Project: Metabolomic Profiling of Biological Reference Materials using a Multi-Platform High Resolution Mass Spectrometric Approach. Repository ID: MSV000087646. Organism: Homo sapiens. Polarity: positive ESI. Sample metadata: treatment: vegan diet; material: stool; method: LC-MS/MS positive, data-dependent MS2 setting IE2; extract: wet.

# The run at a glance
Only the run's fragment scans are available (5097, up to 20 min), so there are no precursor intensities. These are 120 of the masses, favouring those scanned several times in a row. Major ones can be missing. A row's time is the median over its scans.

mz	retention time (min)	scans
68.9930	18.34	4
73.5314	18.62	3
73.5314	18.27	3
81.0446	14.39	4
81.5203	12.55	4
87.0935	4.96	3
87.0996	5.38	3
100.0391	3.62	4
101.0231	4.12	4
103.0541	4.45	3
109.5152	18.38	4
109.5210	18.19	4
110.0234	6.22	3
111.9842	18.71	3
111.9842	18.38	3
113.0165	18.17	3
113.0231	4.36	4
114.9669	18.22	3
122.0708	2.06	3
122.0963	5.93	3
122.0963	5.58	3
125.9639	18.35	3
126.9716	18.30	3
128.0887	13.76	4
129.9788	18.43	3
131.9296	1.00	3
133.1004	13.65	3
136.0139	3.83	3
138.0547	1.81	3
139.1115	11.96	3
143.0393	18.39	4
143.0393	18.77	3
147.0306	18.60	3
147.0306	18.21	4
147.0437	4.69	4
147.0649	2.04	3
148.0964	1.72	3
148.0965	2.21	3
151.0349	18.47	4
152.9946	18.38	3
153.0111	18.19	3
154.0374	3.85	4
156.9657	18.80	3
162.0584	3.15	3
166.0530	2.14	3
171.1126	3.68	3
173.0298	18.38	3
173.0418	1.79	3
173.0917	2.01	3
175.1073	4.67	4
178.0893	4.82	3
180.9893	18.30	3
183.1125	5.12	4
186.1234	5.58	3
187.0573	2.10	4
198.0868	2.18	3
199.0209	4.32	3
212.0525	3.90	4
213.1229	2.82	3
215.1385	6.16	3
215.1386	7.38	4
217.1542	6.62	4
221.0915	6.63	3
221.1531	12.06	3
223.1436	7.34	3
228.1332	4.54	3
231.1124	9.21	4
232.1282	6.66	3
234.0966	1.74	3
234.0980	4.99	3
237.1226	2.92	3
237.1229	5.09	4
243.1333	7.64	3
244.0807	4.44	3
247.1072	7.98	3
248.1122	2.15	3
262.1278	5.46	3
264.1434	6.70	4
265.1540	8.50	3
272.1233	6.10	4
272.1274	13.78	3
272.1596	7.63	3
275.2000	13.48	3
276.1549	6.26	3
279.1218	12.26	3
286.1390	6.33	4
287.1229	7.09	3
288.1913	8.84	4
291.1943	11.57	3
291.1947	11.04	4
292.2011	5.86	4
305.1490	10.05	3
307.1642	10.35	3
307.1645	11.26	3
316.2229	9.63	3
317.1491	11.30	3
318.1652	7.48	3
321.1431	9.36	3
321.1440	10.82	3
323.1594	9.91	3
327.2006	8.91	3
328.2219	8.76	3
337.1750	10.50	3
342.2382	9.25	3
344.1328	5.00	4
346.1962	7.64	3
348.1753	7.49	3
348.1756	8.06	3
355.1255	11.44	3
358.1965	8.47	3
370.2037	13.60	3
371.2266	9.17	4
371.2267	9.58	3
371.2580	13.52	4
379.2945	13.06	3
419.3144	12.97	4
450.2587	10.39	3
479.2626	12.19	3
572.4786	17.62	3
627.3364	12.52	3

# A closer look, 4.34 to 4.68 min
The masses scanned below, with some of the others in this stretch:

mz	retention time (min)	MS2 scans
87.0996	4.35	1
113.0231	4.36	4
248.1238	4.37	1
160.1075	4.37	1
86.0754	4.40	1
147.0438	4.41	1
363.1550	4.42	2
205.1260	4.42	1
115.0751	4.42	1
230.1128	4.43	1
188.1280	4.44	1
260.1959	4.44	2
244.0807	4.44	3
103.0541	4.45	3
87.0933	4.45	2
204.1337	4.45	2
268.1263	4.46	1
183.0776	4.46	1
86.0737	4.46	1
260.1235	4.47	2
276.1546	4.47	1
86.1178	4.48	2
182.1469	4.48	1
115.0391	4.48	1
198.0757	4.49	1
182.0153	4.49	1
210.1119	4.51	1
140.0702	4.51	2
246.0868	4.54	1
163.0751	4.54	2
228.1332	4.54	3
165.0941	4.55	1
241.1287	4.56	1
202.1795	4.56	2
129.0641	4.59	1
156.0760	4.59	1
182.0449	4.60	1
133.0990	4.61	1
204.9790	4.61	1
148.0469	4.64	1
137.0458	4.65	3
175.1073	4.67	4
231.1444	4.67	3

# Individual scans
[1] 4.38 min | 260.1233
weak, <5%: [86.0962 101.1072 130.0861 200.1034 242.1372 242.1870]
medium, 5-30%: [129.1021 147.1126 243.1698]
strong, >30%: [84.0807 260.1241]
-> Composition C10H18N3O5+; not identified further. Confidence 0.99.
Assigned peaks: 84.0807: C5H10N+; 101.1072: C5H13N2+; 129.1021: C6H13N2O+; 147.1126: C6H15N2O2+; 200.1034: C8H14N3O3+ (loss of C2H4O2); 260.1241: C10H18N3O5+ (precursor)

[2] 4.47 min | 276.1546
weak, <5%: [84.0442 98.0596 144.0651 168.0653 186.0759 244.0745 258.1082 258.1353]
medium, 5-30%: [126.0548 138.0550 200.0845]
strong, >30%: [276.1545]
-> Likely formula C11H21N3O5 ([M+H]+, ion C11H22N3O5+). A better scan would help confirm this. Confidence 0.75.
Assigned peaks: 84.0442: C4H6NO+; 98.0596: C5H8NO+; 126.0548: C6H8NO2+; 138.0550: C7H8NO2+; 144.0651: C6H10NO3+; 168.0653: C8H10NO3+; 186.0759: C8H12NO4+ (loss of C3H10N2O); 276.1545: C11H22N3O5+ (precursor)

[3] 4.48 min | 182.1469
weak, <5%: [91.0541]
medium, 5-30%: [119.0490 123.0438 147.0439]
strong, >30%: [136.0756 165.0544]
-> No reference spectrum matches. No confident formula.

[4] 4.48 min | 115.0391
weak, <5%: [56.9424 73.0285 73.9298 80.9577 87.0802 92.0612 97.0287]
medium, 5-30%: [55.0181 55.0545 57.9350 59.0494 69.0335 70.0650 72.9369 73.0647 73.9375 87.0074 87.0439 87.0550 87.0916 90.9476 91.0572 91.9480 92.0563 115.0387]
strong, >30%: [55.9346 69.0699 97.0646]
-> Likely formula C5H6O3 ([M+H]+, ion C5H7O3+). Much of the strong signal is not assigned to this ion.

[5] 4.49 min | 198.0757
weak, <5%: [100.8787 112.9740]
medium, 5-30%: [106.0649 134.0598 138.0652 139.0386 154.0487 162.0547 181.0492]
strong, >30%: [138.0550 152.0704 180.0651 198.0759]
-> Likely formula C9H11NO4 ([M+H]+, ion C9H12NO4+). Confidence 0.82.
Assigned peaks: 106.0649: C7H8N+ (loss of C2H4O4); 134.0598: C8H8NO+ (loss of CH2O2 + H2O); 138.0550: C7H8NO2+ (loss of C2H4O2); 139.0386: C7H7O3+ (loss of C2H5NO); 152.0704: C8H10NO2+ (loss of CH2O2); 154.0487: C7H8NO3+ (loss of C2H4O); 162.0547: C9H8NO2+ (loss of 2 H2O); 180.0651: C9H10NO3+ (loss of H2O); 181.0492: C9H9O4+ (loss of NH3); 198.0759: C9H12NO4+ (precursor)

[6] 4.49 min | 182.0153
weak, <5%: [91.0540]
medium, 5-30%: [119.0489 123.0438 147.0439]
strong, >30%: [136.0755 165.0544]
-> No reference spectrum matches. No confident formula.

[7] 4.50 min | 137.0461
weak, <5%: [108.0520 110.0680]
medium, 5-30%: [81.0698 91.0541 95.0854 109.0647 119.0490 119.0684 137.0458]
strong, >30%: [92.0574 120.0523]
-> Likely formula C5H4N4O ([M+H]+, ion C5H5N4O+). Much of the strong signal is not assigned to this ion.

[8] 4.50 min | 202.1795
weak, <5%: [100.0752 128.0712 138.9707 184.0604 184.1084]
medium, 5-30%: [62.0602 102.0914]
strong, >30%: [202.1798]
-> Likely 4-Hydroxy-1-(2-hydroxyethyl)-2,2,6,6-tetramethylpiperidine, CC1(C)CC(O)CC(C)(C)N1CCO (C11H23NO2, [M+H]+). Confidence 0.78.
Chance of each structure for C11H23NO2 [M+H]+: 0.78 4-Hydroxy-1-(2-hydroxyethyl)-2,2,6,6-tetramethylpiperidine, CC1(C)CC(O)CC(C)(C)N1CCO; 0.03 1-(methoxymethyl)-2,2,6,6-tetramethylpiperidin-4-ol, COCN1C(C)(C)CC(O)CC1(C)C; 0.19 not listed
Assigned peaks: 62.0602: C2H8NO+; 100.0752: C5H10NO+; 102.0914: C5H12NO+; 202.1798: C11H24NO2+ (precursor)

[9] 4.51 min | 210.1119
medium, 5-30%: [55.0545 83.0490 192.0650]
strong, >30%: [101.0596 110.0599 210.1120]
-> Composition C11H16NO3+; not identified further. Confidence 0.99.
Assigned peaks: 55.0545: C4H7+; 83.0490: C5H7O+; 101.0596: C5H9O2+; 110.0599: C6H8NO+; 210.1120: C11H16NO3+ (precursor)

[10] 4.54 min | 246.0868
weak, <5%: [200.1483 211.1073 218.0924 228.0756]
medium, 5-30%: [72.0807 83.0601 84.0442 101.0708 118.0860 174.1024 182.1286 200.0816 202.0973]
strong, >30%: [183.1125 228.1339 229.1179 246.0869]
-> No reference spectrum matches. No confident formula. Small ions: 174.1024 C10H12N3+, 118.0860 C5H12NO2+, 101.0708 C4H9N2O+, 84.0442 C4H6NO+, 83.0601 C4H7N2+, 72.0807 C4H10N+.

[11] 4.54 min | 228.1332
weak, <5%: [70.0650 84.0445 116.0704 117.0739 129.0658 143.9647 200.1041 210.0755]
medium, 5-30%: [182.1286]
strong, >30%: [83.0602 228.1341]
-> Likely formula C10H17N3O3 ([M+H]+, ion C10H18N3O3+). Confidence 0.83.
Chance of each structure for C10H17N3O3 [M+H]+: 0.15 CC(C)C(NC(=O)C1CCC(N)=N1)C(=O)O (in silico); 0.85 not listed
Assigned peaks: 83.0602: C4H7N2+; 116.0704: C5H10NO2+; 129.0658: C5H9N2O2+ (loss of C5H9NO); 182.1286: C9H16N3O+ (loss of CH2O2); 228.1341: C10H18N3O3+ (precursor)

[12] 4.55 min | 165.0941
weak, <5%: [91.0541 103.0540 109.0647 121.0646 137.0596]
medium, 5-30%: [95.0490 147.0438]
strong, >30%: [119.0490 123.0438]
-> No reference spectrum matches. No confident formula.

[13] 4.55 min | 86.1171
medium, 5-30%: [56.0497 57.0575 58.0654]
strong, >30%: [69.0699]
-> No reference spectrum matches. No confident formula.

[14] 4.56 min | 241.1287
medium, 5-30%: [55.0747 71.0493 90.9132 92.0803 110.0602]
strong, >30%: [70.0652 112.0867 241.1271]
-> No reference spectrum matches. Tentative formulas, best first: C10H17N4O3+ 0.76. Top candidate: [M+H]+ of C10H16N4O3. Assuming C10H17N4O3+: fragments: 112.0867 C5H10N3+, 110.0602 C6H8NO+, 71.0493 C4H7O+, 70.0652 C4H8N+. Precursor loses C5H7NO3 to 112.0867.

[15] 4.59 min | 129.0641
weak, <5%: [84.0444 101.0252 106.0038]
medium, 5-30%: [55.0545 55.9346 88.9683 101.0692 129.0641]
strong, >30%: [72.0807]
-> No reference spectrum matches. No confident formula. Precursor loses CO to 101.0692.

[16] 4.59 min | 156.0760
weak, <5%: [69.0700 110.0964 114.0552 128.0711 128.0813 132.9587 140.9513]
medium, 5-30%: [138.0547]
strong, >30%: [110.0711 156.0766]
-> Likely histidine, NC(Cc1c[nH]cn1)C(=O)O (C6H9N3O2, [M+H]+). Confidence 0.75.
Chance of each structure for C6H9N3O2 [M+H]+: 0.75 histidine, NC(Cc1c[nH]cn1)C(=O)O; 0.25 not listed
Assigned peaks: 110.0711: C5H8N3+ histidine immonium; 128.0813: C5H10N3O+ (loss of CO); 156.0766: C6H10N3O2+ (precursor)

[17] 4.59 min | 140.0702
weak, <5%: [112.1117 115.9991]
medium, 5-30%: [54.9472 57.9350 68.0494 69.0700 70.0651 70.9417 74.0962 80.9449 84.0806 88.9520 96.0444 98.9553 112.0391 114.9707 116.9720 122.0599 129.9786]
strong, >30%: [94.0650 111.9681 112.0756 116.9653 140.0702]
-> Tentative composition C7H10NO2+.

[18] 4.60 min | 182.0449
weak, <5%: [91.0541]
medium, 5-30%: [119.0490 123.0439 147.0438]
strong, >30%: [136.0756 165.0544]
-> Tentative composition C8H8NO4+. The call may need more than this one scan. Much of the strong signal is not assigned to this ion.

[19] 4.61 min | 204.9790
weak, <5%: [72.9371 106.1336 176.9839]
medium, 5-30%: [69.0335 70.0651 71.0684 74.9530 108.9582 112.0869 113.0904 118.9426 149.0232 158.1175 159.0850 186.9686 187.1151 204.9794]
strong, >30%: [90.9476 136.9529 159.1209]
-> Probably not a sample metabolite as such: iron adduct ion, FeC5H9O5+. Confidence 0.78.

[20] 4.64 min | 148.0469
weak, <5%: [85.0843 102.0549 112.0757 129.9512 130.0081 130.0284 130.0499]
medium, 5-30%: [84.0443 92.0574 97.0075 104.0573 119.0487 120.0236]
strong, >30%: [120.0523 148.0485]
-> Tentative composition C9H7O2+. The selected precursor is its M+1 isotope peak.

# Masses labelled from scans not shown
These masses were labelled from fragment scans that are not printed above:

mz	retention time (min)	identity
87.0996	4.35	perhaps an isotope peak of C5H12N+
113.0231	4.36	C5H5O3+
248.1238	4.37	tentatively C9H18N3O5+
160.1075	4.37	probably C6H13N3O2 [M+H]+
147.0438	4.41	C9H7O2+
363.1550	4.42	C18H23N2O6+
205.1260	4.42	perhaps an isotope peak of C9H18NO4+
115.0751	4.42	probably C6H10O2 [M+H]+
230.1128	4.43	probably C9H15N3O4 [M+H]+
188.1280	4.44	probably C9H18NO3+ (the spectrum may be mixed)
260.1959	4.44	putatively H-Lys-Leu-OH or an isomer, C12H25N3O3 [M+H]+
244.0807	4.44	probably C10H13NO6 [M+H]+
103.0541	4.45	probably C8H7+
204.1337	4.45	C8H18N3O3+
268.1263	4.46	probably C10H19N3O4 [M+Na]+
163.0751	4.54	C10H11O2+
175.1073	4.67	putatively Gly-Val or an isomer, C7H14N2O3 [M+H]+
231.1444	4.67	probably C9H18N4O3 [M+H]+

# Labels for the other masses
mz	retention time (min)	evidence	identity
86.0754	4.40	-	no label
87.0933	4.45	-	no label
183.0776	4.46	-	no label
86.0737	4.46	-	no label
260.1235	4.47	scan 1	C10H18N3O5+
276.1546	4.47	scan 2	probably C11H21N3O5 [M+H]+
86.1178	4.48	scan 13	no label
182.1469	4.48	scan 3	no label
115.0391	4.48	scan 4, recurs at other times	probably C5H6O3 [M+H]+ (the spectrum may be mixed) (perhaps background, or a peak's tail)
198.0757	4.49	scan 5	probably C9H11NO4 [M+H]+
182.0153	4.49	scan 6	no label
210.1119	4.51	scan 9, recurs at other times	C11H16NO3+ (perhaps background, or a peak's tail)
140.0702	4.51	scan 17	tentatively C7H10NO2+
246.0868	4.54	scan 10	no label
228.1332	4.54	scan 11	probably C10H17N3O3 [M+H]+
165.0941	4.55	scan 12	no label
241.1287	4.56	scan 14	no label
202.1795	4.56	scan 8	likely 4-Hydroxy-1-(2-hydroxyethyl)-2,2,6,6-tetramethylpiperidine, C11H23NO2 [M+H]+, usually a lab contaminant
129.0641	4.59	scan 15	no label
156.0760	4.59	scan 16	likely histidine, C6H9N3O2 [M+H]+
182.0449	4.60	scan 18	tentatively C8H8NO4+ (the spectrum may be mixed)
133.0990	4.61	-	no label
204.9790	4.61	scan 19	probably an iron adduct ion
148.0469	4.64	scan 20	perhaps an isotope peak of C9H7O2+
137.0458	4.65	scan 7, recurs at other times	probably C5H4N4O [M+H]+ (the spectrum may be mixed) (perhaps background, or a peak's tail)